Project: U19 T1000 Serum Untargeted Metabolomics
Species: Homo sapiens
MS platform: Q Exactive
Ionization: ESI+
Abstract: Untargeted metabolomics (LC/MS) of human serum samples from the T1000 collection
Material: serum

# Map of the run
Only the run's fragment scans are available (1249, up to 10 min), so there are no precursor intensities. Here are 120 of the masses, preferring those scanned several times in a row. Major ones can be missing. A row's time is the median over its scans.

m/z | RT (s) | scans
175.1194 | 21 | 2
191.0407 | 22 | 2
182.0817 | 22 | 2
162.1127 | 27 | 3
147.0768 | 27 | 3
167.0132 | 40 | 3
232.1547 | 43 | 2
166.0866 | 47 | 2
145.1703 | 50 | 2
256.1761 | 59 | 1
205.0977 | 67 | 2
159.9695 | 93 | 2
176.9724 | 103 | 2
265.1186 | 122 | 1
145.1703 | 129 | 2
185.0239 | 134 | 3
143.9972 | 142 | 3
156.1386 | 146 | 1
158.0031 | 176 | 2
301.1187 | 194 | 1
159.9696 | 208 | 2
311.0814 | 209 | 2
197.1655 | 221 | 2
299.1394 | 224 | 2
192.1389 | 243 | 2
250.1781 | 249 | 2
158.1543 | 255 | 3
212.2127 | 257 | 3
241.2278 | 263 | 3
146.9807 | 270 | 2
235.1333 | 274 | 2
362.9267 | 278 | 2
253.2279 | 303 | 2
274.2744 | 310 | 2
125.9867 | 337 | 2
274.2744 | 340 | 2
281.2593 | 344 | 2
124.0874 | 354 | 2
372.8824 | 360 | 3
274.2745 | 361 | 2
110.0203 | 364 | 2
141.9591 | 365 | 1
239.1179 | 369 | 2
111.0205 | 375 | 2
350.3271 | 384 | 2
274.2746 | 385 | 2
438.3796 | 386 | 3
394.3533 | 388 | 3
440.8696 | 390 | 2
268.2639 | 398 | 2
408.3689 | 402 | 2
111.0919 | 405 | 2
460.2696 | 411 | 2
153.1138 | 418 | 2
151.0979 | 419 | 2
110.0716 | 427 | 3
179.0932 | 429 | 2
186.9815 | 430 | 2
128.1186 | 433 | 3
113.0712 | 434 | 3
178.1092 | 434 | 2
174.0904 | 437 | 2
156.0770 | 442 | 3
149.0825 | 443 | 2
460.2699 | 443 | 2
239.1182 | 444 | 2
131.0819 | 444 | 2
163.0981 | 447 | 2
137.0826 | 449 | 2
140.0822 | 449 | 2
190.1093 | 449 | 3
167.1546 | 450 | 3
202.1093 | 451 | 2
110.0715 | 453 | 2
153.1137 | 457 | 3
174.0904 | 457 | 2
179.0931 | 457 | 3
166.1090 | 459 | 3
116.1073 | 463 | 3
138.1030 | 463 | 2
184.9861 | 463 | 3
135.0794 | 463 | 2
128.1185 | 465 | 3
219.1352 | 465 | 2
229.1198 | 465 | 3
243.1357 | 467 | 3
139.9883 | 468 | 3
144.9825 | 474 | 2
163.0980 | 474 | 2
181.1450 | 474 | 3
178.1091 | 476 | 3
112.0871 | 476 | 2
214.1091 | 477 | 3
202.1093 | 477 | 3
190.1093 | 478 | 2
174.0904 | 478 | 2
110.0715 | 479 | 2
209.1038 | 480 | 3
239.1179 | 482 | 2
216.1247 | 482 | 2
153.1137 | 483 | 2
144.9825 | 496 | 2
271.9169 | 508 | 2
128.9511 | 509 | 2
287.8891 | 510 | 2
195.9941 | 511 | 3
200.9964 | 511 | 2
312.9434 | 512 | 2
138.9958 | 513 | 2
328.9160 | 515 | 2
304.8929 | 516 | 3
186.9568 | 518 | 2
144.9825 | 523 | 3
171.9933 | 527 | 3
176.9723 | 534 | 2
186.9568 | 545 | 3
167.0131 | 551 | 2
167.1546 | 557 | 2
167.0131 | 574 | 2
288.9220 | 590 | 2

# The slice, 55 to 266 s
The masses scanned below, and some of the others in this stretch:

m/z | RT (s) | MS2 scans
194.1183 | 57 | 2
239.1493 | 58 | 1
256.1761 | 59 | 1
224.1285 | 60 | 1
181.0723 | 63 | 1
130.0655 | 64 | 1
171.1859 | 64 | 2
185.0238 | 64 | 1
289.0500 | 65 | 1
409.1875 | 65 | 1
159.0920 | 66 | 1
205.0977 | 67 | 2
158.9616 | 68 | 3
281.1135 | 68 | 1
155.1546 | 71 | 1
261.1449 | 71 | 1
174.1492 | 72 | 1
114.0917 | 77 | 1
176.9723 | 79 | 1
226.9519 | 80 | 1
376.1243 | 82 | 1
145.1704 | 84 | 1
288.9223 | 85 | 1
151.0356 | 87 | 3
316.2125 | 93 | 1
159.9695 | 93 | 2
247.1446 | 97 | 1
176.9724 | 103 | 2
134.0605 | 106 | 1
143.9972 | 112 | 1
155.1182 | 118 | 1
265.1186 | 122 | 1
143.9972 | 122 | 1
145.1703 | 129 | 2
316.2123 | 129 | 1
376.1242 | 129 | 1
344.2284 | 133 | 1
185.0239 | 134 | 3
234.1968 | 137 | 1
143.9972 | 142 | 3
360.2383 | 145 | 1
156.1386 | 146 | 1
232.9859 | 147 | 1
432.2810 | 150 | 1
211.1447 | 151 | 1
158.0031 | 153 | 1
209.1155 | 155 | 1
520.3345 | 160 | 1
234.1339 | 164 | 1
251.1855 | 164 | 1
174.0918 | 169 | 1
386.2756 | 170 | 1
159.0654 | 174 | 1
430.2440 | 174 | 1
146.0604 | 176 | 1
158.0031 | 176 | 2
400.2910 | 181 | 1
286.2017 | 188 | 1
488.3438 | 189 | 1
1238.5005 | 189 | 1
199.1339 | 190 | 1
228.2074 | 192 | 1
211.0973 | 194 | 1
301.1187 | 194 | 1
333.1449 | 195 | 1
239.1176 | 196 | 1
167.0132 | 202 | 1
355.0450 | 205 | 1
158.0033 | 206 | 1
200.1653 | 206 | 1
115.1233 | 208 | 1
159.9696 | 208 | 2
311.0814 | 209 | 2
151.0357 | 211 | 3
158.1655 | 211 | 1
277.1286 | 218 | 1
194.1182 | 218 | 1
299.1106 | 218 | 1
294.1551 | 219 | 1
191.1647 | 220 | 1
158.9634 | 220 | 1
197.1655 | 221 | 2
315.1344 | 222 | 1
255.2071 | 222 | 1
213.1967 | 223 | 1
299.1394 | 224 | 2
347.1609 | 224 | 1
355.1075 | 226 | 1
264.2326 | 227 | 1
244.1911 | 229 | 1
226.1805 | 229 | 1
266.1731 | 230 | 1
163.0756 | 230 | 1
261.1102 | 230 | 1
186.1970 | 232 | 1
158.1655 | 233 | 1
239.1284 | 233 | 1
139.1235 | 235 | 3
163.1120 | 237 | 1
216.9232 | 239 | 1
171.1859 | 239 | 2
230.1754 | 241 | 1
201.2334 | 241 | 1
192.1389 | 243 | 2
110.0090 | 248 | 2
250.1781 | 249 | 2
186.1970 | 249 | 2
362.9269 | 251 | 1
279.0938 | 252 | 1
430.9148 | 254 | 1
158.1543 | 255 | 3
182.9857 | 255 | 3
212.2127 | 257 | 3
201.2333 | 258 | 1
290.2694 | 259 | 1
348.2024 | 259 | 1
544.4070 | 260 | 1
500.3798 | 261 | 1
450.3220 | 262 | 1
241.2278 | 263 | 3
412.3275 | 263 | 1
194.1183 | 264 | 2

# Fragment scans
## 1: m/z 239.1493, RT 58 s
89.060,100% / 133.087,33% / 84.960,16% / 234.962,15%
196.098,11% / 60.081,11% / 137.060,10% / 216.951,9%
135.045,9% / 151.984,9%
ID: [M+H]+ of C10H22O6, probably pentaethylene glycol, OCCOCCOCCOCCOCCO. (p = 0.83). Class: Organooxygen compounds.
Peak assignments:
89.060 C4H9O2+ (*CCOCCO)
133.087 C6H13O3+ (*CCOCCOCCO)
137.060 C8H9O2+
Chance of each structure for C10H22O6 [M+H]+:
pentaethylene glycol, OCCOCCOCCOCCOCCO: 83%
something else: 17%

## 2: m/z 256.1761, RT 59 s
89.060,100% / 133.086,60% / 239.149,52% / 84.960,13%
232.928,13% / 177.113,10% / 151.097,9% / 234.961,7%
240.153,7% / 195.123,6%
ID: Appears at about the same time as scan 1, and the two masses fit one molecule, C10H22O6, as [M+H]+ there and [M+NH4]+ here. [M+NH4]+ of C10H22O6, probably pentaethylene glycol, OCCOCCOCCOCCOCCO. (p = 0.88). Class: Organooxygen compounds.
Peak assignments:
89.060 C4H9O2+ (*CCOCCO)
133.086 C6H13O3+ (*CCOCCOCCO)
151.097 C6H15O4+ (*OCCOCCOCCO)
177.113 C8H17O4+ (*CCOCCOCCOCCO)
195.123 C8H19O5+ (*OCCOCCOCCOCCO)
239.149 C10H23O6+ (NH3 lost)
Chance of each structure for C10H22O6 [M+NH4]+:
pentaethylene glycol, OCCOCCOCCOCCOCCO: 88%
something else: 12%

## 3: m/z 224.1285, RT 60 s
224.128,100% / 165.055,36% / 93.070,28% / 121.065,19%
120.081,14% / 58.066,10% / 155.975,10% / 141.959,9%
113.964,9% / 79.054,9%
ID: Tentative composition C12H18NO3+. (p = 0.52).
Peak assignments:
58.066 C3H8N+ (C9H10O3 lost)
79.054 C6H7+ (C6H11NO3 lost)
93.070 C7H9+ (C5H9NO3 lost)
120.081 C8H10N+ (C4H8O3 lost)
121.065 C8H9O+ (C4H9NO2 lost)
165.055 C9H9O3+ (C3H9N lost)
224.128 C12H18NO3+ precursor

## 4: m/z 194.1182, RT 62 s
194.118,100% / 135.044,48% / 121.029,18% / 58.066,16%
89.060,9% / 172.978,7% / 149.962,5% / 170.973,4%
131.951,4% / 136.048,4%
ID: Tentative composition C11H16NO2+. (p = 0.64).
Peak assignments:
58.066 C3H8N+ (C8H8O2 lost)
121.029 C7H5O2+ (C4H11N lost)
135.044 C8H7O2+ (C3H9N lost)
194.118 C11H16NO2+ precursor
Chance of each structure for C11H15NO2 [M+H]+:
3-(dimethylamino)-1-(4-hydroxyphenyl)propan-1-one, CN(C)CCC(=O)c1ccc(O)cc1: 7%
3,4-Methylenedioxy-N-methylamphetamine (MDMA), CNC(C)Cc1ccc2c(c1)OCO2: 5%
something else: 88%

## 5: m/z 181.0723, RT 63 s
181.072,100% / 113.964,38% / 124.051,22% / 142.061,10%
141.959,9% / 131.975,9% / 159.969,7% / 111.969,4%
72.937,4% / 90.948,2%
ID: Composition C7H9N4O2+; not identified further.

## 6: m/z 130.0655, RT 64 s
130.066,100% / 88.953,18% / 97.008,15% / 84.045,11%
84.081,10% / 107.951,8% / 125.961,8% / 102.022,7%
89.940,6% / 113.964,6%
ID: Tentative composition C9H8N+. Possibly formed in the source.

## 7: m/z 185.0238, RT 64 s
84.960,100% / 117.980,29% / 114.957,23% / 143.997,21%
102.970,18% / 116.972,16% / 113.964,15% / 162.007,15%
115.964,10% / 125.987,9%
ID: Reads as inorganic or metal-containing ion. (p = 0.80)

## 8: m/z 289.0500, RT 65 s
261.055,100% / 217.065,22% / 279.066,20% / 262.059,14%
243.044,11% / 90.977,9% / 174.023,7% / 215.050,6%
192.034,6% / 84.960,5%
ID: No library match. Formula candidates: C10H13N2O6S+ 0.26. Precursor loses CO to 261.055, CH2O2 to 243.044.

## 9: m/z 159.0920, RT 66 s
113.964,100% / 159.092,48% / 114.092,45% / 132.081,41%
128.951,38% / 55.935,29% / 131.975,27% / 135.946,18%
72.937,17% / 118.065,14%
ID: Tentative composition C10H11N2+. Some main peaks are unassigned, so the spectrum may be mixed.

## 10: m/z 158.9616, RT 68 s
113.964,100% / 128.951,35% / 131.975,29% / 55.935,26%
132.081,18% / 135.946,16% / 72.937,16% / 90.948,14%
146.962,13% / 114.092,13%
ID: Reads as salt cluster ion. (p = 0.80)

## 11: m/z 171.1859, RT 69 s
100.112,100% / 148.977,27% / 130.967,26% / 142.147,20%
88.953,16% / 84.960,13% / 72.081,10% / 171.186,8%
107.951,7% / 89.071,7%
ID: Likely formula C10H22N2 ([M+H]+, ion C10H23N2+). (p = 0.86).
Peak assignments:
72.081 C4H10N+ (C6H13N lost)
100.112 C6H14N+ (C4H9N lost)
171.186 C10H23N2+ precursor
Chance of each structure for C10H22N2 [M+H]+:
N,N,N',N'-tetraethylethene-1,2-diamine, CCN(C=CN(CC)CC)CC: 17%
something else: 83%

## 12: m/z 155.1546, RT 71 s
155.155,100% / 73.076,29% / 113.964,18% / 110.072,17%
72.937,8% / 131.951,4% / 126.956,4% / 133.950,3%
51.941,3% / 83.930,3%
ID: Tentative composition C9H19N2+. The call may need more than this one scan.

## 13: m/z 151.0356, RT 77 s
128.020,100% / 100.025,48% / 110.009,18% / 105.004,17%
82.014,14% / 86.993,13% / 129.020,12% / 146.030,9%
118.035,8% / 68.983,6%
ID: Likely magnesium adduct ion: MgC5H7N2O2+. (p = 0.79)

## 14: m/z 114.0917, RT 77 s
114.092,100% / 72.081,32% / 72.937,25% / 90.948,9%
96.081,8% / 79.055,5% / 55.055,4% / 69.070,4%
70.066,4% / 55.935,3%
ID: Likely formula C6H11NO ([M+H]+, ion C6H12NO+). (p = 0.84).
Peak assignments:
55.055 C4H7+ (C2H5NO lost)
69.070 C5H9+ (CH3NO lost)
70.066 C4H8N+ (C2H4O lost)
72.081 C4H10N+ (C2H2O lost)
79.055 C6H7+ (H2O + NH3 lost)
96.081 C6H10N+ (H2O lost)
114.092 C6H12NO+ precursor
Chance of each structure for C6H11NO [M+H]+:
3-iminohexan-2-one, CCCC(=N)C(C)=O: 8%
2-Acetylpyrrolidine, CC(=O)C1CCCN1: 5%
5-iminohexan-2-one, CC(=N)CCC(C)=O: 3%
something else: 84%

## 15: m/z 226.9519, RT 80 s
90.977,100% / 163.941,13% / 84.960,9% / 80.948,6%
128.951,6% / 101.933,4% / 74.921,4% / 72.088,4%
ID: Reads as salt cluster ion. (p = 0.80)

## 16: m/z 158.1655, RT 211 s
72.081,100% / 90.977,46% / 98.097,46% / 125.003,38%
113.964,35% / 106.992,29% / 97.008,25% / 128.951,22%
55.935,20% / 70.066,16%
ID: Likely formula C8H19N3 ([M+H]+, ion C8H20N3+). Some main peaks are unassigned, so the spectrum may be mixed.

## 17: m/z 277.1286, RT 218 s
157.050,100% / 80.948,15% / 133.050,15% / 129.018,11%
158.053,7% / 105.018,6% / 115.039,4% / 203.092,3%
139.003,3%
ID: Putatively Triethyl citrate (C12H20O7, [M+H]+): CCOC(=O)CC(O)(CC(=O)OCC)C(=O)OCC. Class: Carboxylic acids and derivatives.
Peak assignments:
105.018 C3H5O4+ (C9H16O3 lost)
115.039 C5H7O3+ (C7H14O4 lost)
129.018 C5H5O4+ (C7H16O3 lost)
133.050 C5H9O4+ (C7H12O3 lost)
157.050 C7H9O4+ (C5H12O3 lost)
203.092 C9H15O5+ (C3H6O2 lost)

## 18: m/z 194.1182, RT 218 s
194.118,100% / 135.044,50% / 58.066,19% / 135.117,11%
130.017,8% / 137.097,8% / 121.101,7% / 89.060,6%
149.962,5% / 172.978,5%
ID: Tentative composition C11H16NO2+. (p = 0.62).
Peak assignments:
58.066 C3H8N+ (C8H8O2 lost)
121.101 C9H13+ (C2H3NO2 lost)
135.044 C8H7O2+ (C3H9N lost)
135.117 C10H15+ (CHNO2 lost)
137.097 C9H13O+ (C2H3NO lost)
194.118 C11H16NO2+ precursor
Chance of each structure:
(3-carboxyphenyl)methyl-trimethylazanium, C[N+](C)(C)Cc1cccc(C(=O)O)c1 as [M]+: 34%
(4-carboxyphenyl)methyl-trimethylazanium, C[N+](C)(C)Cc1ccc(C(=O)O)cc1 as [M]+: 12%
1,3-Benzodioxolylbutanamine, CCC(N)Cc1ccc2c(c1)OCO2 as [M+H]+: 5%
something else: 49%

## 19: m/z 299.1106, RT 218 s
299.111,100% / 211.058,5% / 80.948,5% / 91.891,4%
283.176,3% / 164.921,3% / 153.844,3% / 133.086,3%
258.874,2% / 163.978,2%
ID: Comes out with scan 17, and the two masses fit one molecule, C12H20O7, as [M+H]+ there and [M+Na]+ here. That would make the ion C12H20NaO7+.

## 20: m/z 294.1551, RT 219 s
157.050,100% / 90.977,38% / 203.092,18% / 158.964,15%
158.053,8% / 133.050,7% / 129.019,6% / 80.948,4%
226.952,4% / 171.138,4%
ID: Elutes with scan 17, and the two masses fit one molecule, C12H20O7, as [M+H]+ there and [M+NH4]+ here. [M+NH4]+ of C12H20O7, probably Triethyl citrate, CCOC(=O)CC(O)(CC(=O)OCC)C(=O)OCC. (p = 0.89). Class: Carboxylic acids and derivatives.
Peak assignments:
129.019 C5H5O4+
133.050 C5H9O4+ (C7H15NO3 lost)
157.050 C7H9O4+
203.092 C9H15O5+ (C3H9NO2 lost)
Chance of each structure for C12H20O7 [M+NH4]+:
Triethyl citrate, CCOC(=O)CC(O)(CC(=O)OCC)C(=O)OCC: 89%
something else: 11%

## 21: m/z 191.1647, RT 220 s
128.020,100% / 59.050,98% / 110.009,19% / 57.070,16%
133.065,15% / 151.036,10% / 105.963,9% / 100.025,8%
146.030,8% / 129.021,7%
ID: Likely formula C10H22O3 ([M+H]+, ion C10H23O3+). Some main peaks are unassigned, so the spectrum may be mixed.

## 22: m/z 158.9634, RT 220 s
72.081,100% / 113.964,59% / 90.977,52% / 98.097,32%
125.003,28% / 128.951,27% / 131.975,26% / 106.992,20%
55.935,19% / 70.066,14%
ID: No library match. No formula scored well.

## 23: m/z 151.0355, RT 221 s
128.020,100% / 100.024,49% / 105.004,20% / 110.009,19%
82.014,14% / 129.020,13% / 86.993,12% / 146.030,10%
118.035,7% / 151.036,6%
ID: Likely magnesium adduct ion: MgC5H7N2O2+. (p = 0.79)

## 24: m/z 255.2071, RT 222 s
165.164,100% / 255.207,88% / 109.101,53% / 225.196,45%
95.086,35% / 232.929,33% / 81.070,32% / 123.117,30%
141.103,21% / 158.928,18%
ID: Tentative composition C14H27N2O2+. (p = 0.85).
Peak assignments:
81.070 C6H9+ (C8H18N2O2 lost)
95.086 C7H11+ (C7H16N2O2 lost)
109.101 C8H13+ (C6H14N2O2 lost)
123.117 C9H15+ (C5H12N2O2 lost)
141.103 C7H13N2O+ (C7H14O lost)
165.164 C12H21+ (C2H6N2O2 lost)
225.196 C13H25N2O+ (CH2O lost)
255.207 C14H27N2O2+ precursor

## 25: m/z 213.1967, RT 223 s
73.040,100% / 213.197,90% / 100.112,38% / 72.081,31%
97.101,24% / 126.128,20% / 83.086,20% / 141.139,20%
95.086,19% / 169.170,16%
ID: Likely formula C12H24N2O ([M+H]+, ion C12H25N2O+). (p = 0.85).
Peak assignments:
72.081 C4H10N+ (C8H15NO lost)
73.040 C2H5N2O+ (C10H20 lost)
83.086 C6H11+ (C6H14N2O lost)
95.086 C7H11+ (C5H14N2O lost)
97.101 C7H13+ (C5H12N2O lost)
100.112 C6H14N+ (C6H11NO lost)
126.128 C8H16N+ (C4H9NO lost)
141.139 C8H17N2+ (C4H8O lost)
169.170 C10H21N2+ (C2H4O lost)
213.197 C12H25N2O+ precursor

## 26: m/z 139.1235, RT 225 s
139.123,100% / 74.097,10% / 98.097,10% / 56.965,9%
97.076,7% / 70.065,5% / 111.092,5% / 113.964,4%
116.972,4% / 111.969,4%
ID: Tentative composition C8H15N2+. The call may need more than this one scan. (p = 0.73).
Peak assignments:
70.065 C4H8N+ (C4H7N lost)
74.097 C4H12N+ (C4H3N lost)
97.076 C5H9N2+ (C3H6 lost)
98.097 C6H12N+ (C2H3N lost)
111.092 C6H11N2+ (C2H4 lost)
139.123 C8H15N2+ precursor

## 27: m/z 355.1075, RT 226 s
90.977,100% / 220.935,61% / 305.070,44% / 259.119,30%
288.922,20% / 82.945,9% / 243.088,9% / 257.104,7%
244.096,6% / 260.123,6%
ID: Composition C14H19N4O5S+; not identified further. A better scan would help confirm this. Some main peaks are unassigned, so the spectrum may be mixed.

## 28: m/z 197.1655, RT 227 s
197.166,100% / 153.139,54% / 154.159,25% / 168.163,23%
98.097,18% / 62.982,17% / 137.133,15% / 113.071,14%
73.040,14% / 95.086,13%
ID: Tentative composition C11H21N2O+. (p = 0.70).
Peak assignments:
73.040 C2H5N2O+ (C9H16 lost)
95.086 C7H11+ (C4H10N2O lost)
98.097 C6H12N+ (C5H9NO lost)
113.071 C5H9N2O+ (C6H12 lost)
137.133 C10H17+ (CH4N2O lost)
153.139 C9H17N2+ (C2H4O lost)
154.159 C10H20N+ (HNCO lost)
197.166 C11H21N2O+ precursor
Chance of each structure for C11H20N2O [M+H]+:
CC(C)=CCCC(C)=CCNC(N)=O (in silico): 15%
something else: 85%

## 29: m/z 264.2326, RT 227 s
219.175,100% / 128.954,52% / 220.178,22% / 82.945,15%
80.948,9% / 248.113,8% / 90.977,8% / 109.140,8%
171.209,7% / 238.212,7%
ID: Tentative composition C17H30NO+. (p = 0.77).
Peak assignments:
219.175 C15H23O+ (C2H7N lost)

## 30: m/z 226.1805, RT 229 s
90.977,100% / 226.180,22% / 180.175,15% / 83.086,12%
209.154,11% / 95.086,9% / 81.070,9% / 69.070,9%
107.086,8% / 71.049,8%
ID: Tentative composition C13H24NO2+. Some main peaks are unassigned, so the spectrum may be mixed.

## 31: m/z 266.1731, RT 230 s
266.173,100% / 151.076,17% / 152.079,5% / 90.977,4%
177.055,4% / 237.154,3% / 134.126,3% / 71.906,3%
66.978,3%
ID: Composition C13H25NNaO3+; not identified further. Another ion of the same compound would help confirm this.

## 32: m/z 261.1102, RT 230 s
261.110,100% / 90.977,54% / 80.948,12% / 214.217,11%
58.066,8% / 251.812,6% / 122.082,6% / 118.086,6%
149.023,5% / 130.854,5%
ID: Composition C13H18NaO4+; not identified further. Another ion of the same compound would help confirm this.

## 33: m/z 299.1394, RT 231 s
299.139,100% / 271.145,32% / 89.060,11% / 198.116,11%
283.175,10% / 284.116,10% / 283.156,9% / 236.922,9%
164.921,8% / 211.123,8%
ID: Tentative composition C17H19N2O3+.

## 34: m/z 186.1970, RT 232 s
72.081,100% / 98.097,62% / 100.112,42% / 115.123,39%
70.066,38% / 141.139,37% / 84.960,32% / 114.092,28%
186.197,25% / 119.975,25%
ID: Likely formula C10H23N3 ([M+H]+, ion C10H24N3+). (p = 0.82).
Peak assignments:
70.066 C4H8N+ (C6H16N2 lost)
72.081 C4H10N+ (C6H14N2 lost)
98.097 C6H12N+ (C4H12N2 lost)
100.112 C6H14N+ (C4H10N2 lost)
115.123 C6H15N2+ (C4H9N lost)
141.139 C8H17N2+ (C2H7N lost)
186.197 C10H24N3+ precursor

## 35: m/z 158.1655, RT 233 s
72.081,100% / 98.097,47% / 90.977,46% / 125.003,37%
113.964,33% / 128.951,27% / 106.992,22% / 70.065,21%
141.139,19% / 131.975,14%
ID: Likely formula C8H19N3 ([M+H]+, ion C8H20N3+). (p = 0.84).
Peak assignments:
70.065 C4H8N+ (C4H12N2 lost)
72.081 C4H10N+ (C4H10N2 lost)
98.097 C6H12N+ (C2H8N2 lost)
141.139 C8H17N2+ (NH3 lost)
Chance of each structure for C8H19N3 [M+H]+:
1,4,7-Triazacycloundecane, C1CCNCCNCCNC1: 17%
1,4,8-triazacycloundecane, C1CNCCCNCCNC1: 4%
something else: 79%

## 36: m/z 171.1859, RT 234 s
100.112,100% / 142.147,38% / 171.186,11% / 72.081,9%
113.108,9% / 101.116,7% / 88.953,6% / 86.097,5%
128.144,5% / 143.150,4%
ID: Likely formula C10H22N2 ([M+H]+, ion C10H23N2+). (p = 0.88).
Peak assignments:
72.081 C4H10N+ (C6H13N lost)
86.097 C5H12N+ (C5H11N lost)
100.112 C6H14N+ (C4H9N lost)
113.108 C6H13N2+ (C4H10 lost)
128.144 C8H18N+ (C2H5N lost)
171.186 C10H23N2+ precursor
Chance of each structure for C10H22N2 [M+H]+:
N,N,N',N'-tetraethylethene-1,2-diamine, CCN(C=CN(CC)CC)CC: 17%
something else: 83%

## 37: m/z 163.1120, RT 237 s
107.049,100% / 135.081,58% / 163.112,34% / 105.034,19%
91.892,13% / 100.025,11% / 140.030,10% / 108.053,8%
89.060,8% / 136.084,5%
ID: Composition C11H15O+; not identified further. A better scan would help confirm this. (p = 0.97).
Peak assignments:
105.034 C7H5O+ (C4H10 lost)
107.049 C7H7O+ (C4H8 lost)
135.081 C9H11O+ (C2H4 lost)
163.112 C11H15O+ precursor

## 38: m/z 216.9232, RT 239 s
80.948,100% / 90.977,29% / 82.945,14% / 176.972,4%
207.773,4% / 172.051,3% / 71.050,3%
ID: Likely salt cluster ion: C2O2ClF3Na3+. (p = 0.97)

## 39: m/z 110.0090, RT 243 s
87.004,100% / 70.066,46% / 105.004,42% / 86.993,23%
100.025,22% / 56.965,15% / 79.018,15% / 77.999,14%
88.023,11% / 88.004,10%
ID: Likely magnesium adduct ion: MgC3H4NO2+. (p = 0.94)

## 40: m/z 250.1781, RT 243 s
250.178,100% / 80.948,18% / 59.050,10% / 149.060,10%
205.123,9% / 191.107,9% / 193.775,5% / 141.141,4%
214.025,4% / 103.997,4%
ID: Composition C13H25NNaO2+; not identified further. Another ion of the same compound would help confirm this.

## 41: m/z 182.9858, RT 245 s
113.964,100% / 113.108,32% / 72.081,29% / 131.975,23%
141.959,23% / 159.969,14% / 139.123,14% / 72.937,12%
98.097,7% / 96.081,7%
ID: Reads as inorganic or metal-containing ion. (p = 0.80)

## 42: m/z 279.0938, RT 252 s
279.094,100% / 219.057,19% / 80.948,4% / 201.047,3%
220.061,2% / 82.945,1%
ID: Tentative composition C18H16OP+.

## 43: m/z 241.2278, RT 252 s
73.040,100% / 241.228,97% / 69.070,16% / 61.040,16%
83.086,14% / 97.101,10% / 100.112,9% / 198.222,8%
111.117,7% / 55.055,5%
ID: Likely formula C14H28N2O ([M+H]+, ion C14H29N2O+). (p = 0.90).
Peak assignments:
55.055 C4H7+ (C10H22N2O lost)
69.070 C5H9+ (C9H20N2O lost)
73.040 C2H5N2O+ (C12H24 lost)
83.086 C6H11+ (C8H18N2O lost)
97.101 C7H13+ (C7H16N2O lost)
100.112 C6H14N+ (C8H15NO lost)
111.117 C8H15+ (C6H14N2O lost)
198.222 C13H28N+ (HNCO lost)
241.228 C14H29N2O+ precursor
Chance of each structure for C14H28N2O [M+H]+:
4-undecylimidazolidin-2-one, CCCCCCCCCCCC1CNC(=O)N1: 8%
5,5-dipentyl-1,3-diazinan-2-one, CCCCCC1(CCCCC)CNC(=O)NC1: 7%
4,5,6-tri(propan-2-yl)-1,3-diazepan-2-one, CC(C)C1CNC(=O)NC(C(C)C)C1C(C)C: 4%
CCCCCC1(CCCCC)CCNC(=O)N1 (in silico): 3%
something else: 78%

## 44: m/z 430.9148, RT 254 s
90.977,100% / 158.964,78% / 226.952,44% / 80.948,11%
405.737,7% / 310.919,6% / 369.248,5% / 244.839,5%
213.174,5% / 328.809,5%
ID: Reads as salt cluster ion. (p = 0.84)

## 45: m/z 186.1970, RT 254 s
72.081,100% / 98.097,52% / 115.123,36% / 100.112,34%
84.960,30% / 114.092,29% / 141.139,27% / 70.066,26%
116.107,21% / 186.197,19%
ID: Likely formula C10H23N3 ([M+H]+, ion C10H24N3+). (p = 0.82).
Peak assignments:
70.066 C4H8N+ (C6H16N2 lost)
72.081 C4H10N+ (C6H14N2 lost)
98.097 C6H12N+ (C4H12N2 lost)
100.112 C6H14N+ (C4H10N2 lost)
115.123 C6H15N2+ (C4H9N lost)
141.139 C8H17N2+ (C2H7N lost)
186.197 C10H24N3+ precursor

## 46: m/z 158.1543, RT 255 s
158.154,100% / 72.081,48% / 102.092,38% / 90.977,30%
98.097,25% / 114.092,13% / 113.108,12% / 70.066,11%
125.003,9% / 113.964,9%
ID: Likely formula C9H19NO ([M+H]+, ion C9H20NO+). (p = 0.90).
Peak assignments:
70.066 C4H8N+ (C5H12O lost)
72.081 C4H10N+ (C5H10O lost)
98.097 C6H12N+ (C3H8O lost)
102.092 C5H12NO+ (C4H8 lost)
114.092 C6H12NO+ (C3H8 lost)
158.154 C9H20NO+ precursor
Chance of each structure for C9H19NO [M+H]+:
N-(2-methylpropyl)pentanamide, CCCCC(=O)NCC(C)C: 11%
3-methyl-N-(2-methylpropyl)butanamide, CC(C)CNC(=O)CC(C)C: 8%
N,N-dibutylformamide, CCCCN(C=O)CCCC: 4%
something else: 77%

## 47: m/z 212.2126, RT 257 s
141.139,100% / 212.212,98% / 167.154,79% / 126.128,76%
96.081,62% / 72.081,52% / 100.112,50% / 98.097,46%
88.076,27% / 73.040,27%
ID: Likely formula C12H25N3 ([M+H]+, ion C12H26N3+). (p = 0.86).
Peak assignments:
72.081 C4H10N+ (C8H16N2 lost)
96.081 C6H10N+ (C6H16N2 lost)
98.097 C6H12N+ (C6H14N2 lost)
100.112 C6H14N+ (C6H12N2 lost)
126.128 C8H16N+ (C4H10N2 lost)
141.139 C8H17N2+ (C4H9N lost)
167.154 C10H19N2+ (C2H7N lost)
212.212 C12H26N3+ precursor

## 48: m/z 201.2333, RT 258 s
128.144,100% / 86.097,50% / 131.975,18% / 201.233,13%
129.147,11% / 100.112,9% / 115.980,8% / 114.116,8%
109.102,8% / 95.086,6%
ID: Tentative composition C12H29N2+. (p = 0.85). Class: Organonitrogen compounds.
Peak assignments:
86.097 C5H12N+ (C7H17N lost)
95.086 C7H11+
100.112 C6H14N+ (C6H15N lost)
109.102 C8H13+
128.144 C8H18N+ (C4H11N lost)
201.233 C12H29N2+ precursor
Chance of each structure for C12H28N2 [M+H]+:
N,N,N',N'-tetraethylbutane-1,4-diamine, CCN(CC)CCCCN(CC)CC: 10%
something else: 90%

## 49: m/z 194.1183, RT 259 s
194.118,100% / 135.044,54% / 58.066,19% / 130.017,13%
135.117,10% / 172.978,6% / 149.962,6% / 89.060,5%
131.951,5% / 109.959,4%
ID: Tentative composition C11H16NO2+. (p = 0.62).
Peak assignments:
58.066 C3H8N+ (C8H8O2 lost)
135.044 C8H7O2+ (C3H9N lost)
135.117 C10H15+ (CHNO2 lost)
194.118 C11H16NO2+ precursor
Chance of each structure:
(3-carboxyphenyl)methyl-trimethylazanium, C[N+](C)(C)Cc1cccc(C(=O)O)c1 as [M]+: 34%
(4-carboxyphenyl)methyl-trimethylazanium, C[N+](C)(C)Cc1ccc(C(=O)O)cc1 as [M]+: 12%
1,3-Benzodioxolylbutanamine, CCC(N)Cc1ccc2c(c1)OCO2 as [M+H]+: 5%
something else: 49%

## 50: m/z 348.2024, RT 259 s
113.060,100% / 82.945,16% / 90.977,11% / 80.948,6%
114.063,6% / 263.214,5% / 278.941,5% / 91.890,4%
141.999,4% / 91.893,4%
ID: Tentatively Tetraethylene glycol dimethacrylate, C=C(C)C(=O)OCCOCCOCCOCCOC(=O)C(=C)C (C16H26O7, [M+NH4]+). (p = 0.65).
Peak assignments:
113.060 C6H9O2+
Chance of each structure for C16H26O7 [M+NH4]+:
Tetraethylene glycol dimethacrylate, C=C(C)C(=O)OCCOCCOCCOCCOC(=O)C(=C)C: 65%
something else: 35%

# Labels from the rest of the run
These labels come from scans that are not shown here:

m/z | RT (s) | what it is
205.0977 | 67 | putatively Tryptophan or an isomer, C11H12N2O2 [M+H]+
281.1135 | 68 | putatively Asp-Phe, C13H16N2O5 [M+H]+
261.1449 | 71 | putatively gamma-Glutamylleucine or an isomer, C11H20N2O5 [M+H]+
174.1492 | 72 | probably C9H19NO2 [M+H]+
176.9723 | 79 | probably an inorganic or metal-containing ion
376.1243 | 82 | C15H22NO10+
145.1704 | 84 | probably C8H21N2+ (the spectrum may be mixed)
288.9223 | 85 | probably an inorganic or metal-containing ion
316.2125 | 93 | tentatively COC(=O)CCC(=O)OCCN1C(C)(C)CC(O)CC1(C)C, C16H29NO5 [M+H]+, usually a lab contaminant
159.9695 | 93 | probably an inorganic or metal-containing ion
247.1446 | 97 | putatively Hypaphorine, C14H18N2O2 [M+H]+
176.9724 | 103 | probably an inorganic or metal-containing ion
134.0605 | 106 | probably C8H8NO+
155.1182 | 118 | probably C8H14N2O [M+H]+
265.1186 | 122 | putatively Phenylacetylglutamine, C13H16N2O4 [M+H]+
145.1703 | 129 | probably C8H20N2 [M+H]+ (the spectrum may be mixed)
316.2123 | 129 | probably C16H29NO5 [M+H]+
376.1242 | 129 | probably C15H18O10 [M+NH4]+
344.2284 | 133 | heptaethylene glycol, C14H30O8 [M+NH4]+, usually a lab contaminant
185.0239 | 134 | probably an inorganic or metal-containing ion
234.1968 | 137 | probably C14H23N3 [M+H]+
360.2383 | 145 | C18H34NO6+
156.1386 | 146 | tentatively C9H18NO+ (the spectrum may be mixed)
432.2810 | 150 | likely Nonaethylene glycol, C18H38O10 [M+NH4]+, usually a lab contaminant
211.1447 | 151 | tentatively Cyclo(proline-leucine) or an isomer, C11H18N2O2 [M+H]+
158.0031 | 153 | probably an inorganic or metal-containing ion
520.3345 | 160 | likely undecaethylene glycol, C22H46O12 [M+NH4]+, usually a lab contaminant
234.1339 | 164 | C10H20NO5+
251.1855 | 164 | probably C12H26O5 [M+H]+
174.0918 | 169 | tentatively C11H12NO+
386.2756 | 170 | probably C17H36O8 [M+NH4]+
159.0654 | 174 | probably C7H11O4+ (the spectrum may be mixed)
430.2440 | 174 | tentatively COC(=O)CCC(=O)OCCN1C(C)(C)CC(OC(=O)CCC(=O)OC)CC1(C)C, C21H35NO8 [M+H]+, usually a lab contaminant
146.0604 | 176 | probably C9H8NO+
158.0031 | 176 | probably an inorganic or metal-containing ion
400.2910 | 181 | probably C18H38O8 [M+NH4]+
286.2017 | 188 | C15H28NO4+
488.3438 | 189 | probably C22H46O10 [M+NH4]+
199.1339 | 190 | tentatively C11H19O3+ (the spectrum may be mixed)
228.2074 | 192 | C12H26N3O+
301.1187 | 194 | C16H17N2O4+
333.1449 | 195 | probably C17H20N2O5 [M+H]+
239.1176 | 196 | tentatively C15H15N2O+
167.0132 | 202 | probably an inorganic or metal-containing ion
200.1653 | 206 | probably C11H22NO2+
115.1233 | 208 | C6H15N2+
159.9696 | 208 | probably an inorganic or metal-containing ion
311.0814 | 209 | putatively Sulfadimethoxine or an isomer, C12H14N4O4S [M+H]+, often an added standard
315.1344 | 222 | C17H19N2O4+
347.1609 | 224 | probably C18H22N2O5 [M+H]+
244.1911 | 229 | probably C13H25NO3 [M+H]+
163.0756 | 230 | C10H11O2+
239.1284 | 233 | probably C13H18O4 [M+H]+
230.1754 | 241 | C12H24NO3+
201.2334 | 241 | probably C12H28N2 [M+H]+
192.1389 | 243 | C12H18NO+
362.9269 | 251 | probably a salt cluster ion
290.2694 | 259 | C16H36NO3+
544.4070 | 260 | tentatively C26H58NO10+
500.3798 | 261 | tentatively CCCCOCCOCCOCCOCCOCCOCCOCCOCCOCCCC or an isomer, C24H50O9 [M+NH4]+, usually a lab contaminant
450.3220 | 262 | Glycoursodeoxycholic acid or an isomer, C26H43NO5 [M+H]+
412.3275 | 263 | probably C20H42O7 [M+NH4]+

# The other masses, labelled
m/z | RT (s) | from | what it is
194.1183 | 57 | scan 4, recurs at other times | tentatively C11H16NO2+ (perhaps background, or a peak's tail)
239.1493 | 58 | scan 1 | likely pentaethylene glycol, C10H22O6 [M+H]+, usually a lab contaminant
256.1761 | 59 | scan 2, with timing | probably [M+NH4]+ of the molecule that gives 239.1493 (likely pentaethylene glycol), usually a lab contaminant
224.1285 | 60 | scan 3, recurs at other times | tentatively C12H18NO3+ (perhaps background, or a peak's tail)
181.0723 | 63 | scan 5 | probably C7H9N4O2+
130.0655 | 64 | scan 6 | tentatively C9H8N+
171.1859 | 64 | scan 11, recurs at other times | probably C10H22N2 [M+H]+ (perhaps background, or a peak's tail)
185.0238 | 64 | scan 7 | probably an inorganic or metal-containing ion
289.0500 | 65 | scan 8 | no label
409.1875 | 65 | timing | probably [2M+H]+ of the molecule that gives 205.0977 (putatively Tryptophan or an isomer)
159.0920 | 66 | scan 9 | tentatively C10H11N2+ (the spectrum may be mixed)
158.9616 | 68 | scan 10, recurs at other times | probably a salt cluster ion (perhaps background, or a peak's tail)
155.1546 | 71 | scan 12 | tentatively C9H19N2+
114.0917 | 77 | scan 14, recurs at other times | probably C6H11NO [M+H]+ (perhaps background, or a peak's tail)
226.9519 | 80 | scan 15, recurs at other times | probably a salt cluster ion (perhaps background, or a peak's tail)
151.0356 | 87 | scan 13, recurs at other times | probably a magnesium adduct ion (perhaps background, or a peak's tail)
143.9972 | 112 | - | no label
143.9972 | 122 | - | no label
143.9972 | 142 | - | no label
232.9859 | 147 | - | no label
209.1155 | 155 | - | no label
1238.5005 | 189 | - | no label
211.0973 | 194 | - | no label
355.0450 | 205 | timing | probably [M+2Na-H]+ of the molecule that gives 311.0814 (putatively Sulfadimethoxine or an isomer), often an added standard
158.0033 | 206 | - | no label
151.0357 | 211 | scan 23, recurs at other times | probably a magnesium adduct ion (perhaps background, or a peak's tail)
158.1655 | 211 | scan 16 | probably C8H19N3 [M+H]+ (the spectrum may be mixed)
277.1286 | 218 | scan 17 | putatively Triethyl citrate, C12H20O7 [M+H]+, usually a lab contaminant
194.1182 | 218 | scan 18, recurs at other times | tentatively C11H16NO2+ (perhaps background, or a peak's tail)
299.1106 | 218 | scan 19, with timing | probably [M+Na]+ of the molecule that gives 277.1286 (putatively Triethyl citrate), usually a lab contaminant
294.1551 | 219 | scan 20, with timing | probably [M+NH4]+ of the molecule that gives 277.1286 (putatively Triethyl citrate), usually a lab contaminant
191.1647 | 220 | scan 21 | probably C10H22O3 [M+H]+ (the spectrum may be mixed)
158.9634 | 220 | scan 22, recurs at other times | no label (perhaps background, or a peak's tail)
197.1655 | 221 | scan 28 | tentatively C11H21N2O+
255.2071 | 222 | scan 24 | tentatively C14H27N2O2+
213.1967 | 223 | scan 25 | probably C12H24N2O [M+H]+
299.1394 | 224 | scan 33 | tentatively C17H19N2O3+
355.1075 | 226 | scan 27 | probably C14H19N4O5S+ (the spectrum may be mixed)
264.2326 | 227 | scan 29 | tentatively C17H30NO+
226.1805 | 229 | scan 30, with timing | probably [M+H-H2O]+ of the molecule that gives 244.1911 (C13H25NO3)
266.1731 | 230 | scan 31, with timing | probably [M+Na]+ of the molecule that gives 244.1911 (C13H25NO3)
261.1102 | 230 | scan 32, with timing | probably [M+Na]+ of the molecule that gives 239.1284 (C13H18O4)
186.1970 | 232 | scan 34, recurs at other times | probably C10H23N3 [M+H]+ (perhaps background, or a peak's tail)
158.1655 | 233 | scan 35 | probably C8H19N3 [M+H]+
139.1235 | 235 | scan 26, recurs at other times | tentatively C8H15N2+ (perhaps background, or a peak's tail)
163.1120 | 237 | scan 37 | probably C11H15O+
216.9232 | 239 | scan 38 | probably a salt cluster ion
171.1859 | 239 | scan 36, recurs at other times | probably C10H22N2 [M+H]+ (perhaps background, or a peak's tail)
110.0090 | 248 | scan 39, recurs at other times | probably a magnesium adduct ion (perhaps background, or a peak's tail)
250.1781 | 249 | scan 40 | probably C13H25NNaO2+
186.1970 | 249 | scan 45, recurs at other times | probably C10H23N3 [M+H]+ (perhaps background, or a peak's tail)
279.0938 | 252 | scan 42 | tentatively C18H16OP+
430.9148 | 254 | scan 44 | probably a salt cluster ion
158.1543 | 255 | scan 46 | probably C9H19NO [M+H]+
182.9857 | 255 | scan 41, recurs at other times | probably an inorganic or metal-containing ion (perhaps background, or a peak's tail)
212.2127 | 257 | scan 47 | probably C12H25N3 [M+H]+
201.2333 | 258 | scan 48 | tentatively C12H29N2+
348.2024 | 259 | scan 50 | tentatively Tetraethylene glycol dimethacrylate, C16H26O7 [M+NH4]+, usually a lab contaminant
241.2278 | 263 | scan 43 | probably C14H28N2O [M+H]+
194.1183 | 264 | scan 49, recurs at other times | tentatively C11H16NO2+ (perhaps background, or a peak's tail)

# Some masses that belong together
- At 58 s, 2 masses probably come from one molecule, likely pentaethylene glycol (C10H22O6), usually a lab contaminant: 239.1493 [M+H]+ and 256.1761 [M+NH4]+.
- At 67 s, 2 masses probably come from one molecule, putatively Tryptophan or an isomer (C11H12N2O2): 205.0977 [M+H]+ and 409.1875 [2M+H]+.
- At 209 s, 2 masses probably come from one molecule, putatively Sulfadimethoxine or an isomer (C12H14N4O4S), often an added standard: 311.0814 [M+H]+ and 355.0450 [M+2Na-H]+.
- At 218 s, 3 masses probably come from one molecule, putatively Triethyl citrate (C12H20O7), usually a lab contaminant: 277.1286 [M+H]+, 299.1106 [M+Na]+ and 294.1551 [M+NH4]+.
- At 229 s, 3 masses probably come from one molecule, C13H25NO3: 244.1911 [M+H]+, 266.1731 [M+Na]+ and 226.1805 [M+H-H2O]+.
- At 233 s, 2 masses probably come from one molecule, C13H18O4: 239.1284 [M+H]+ and 261.1102 [M+Na]+.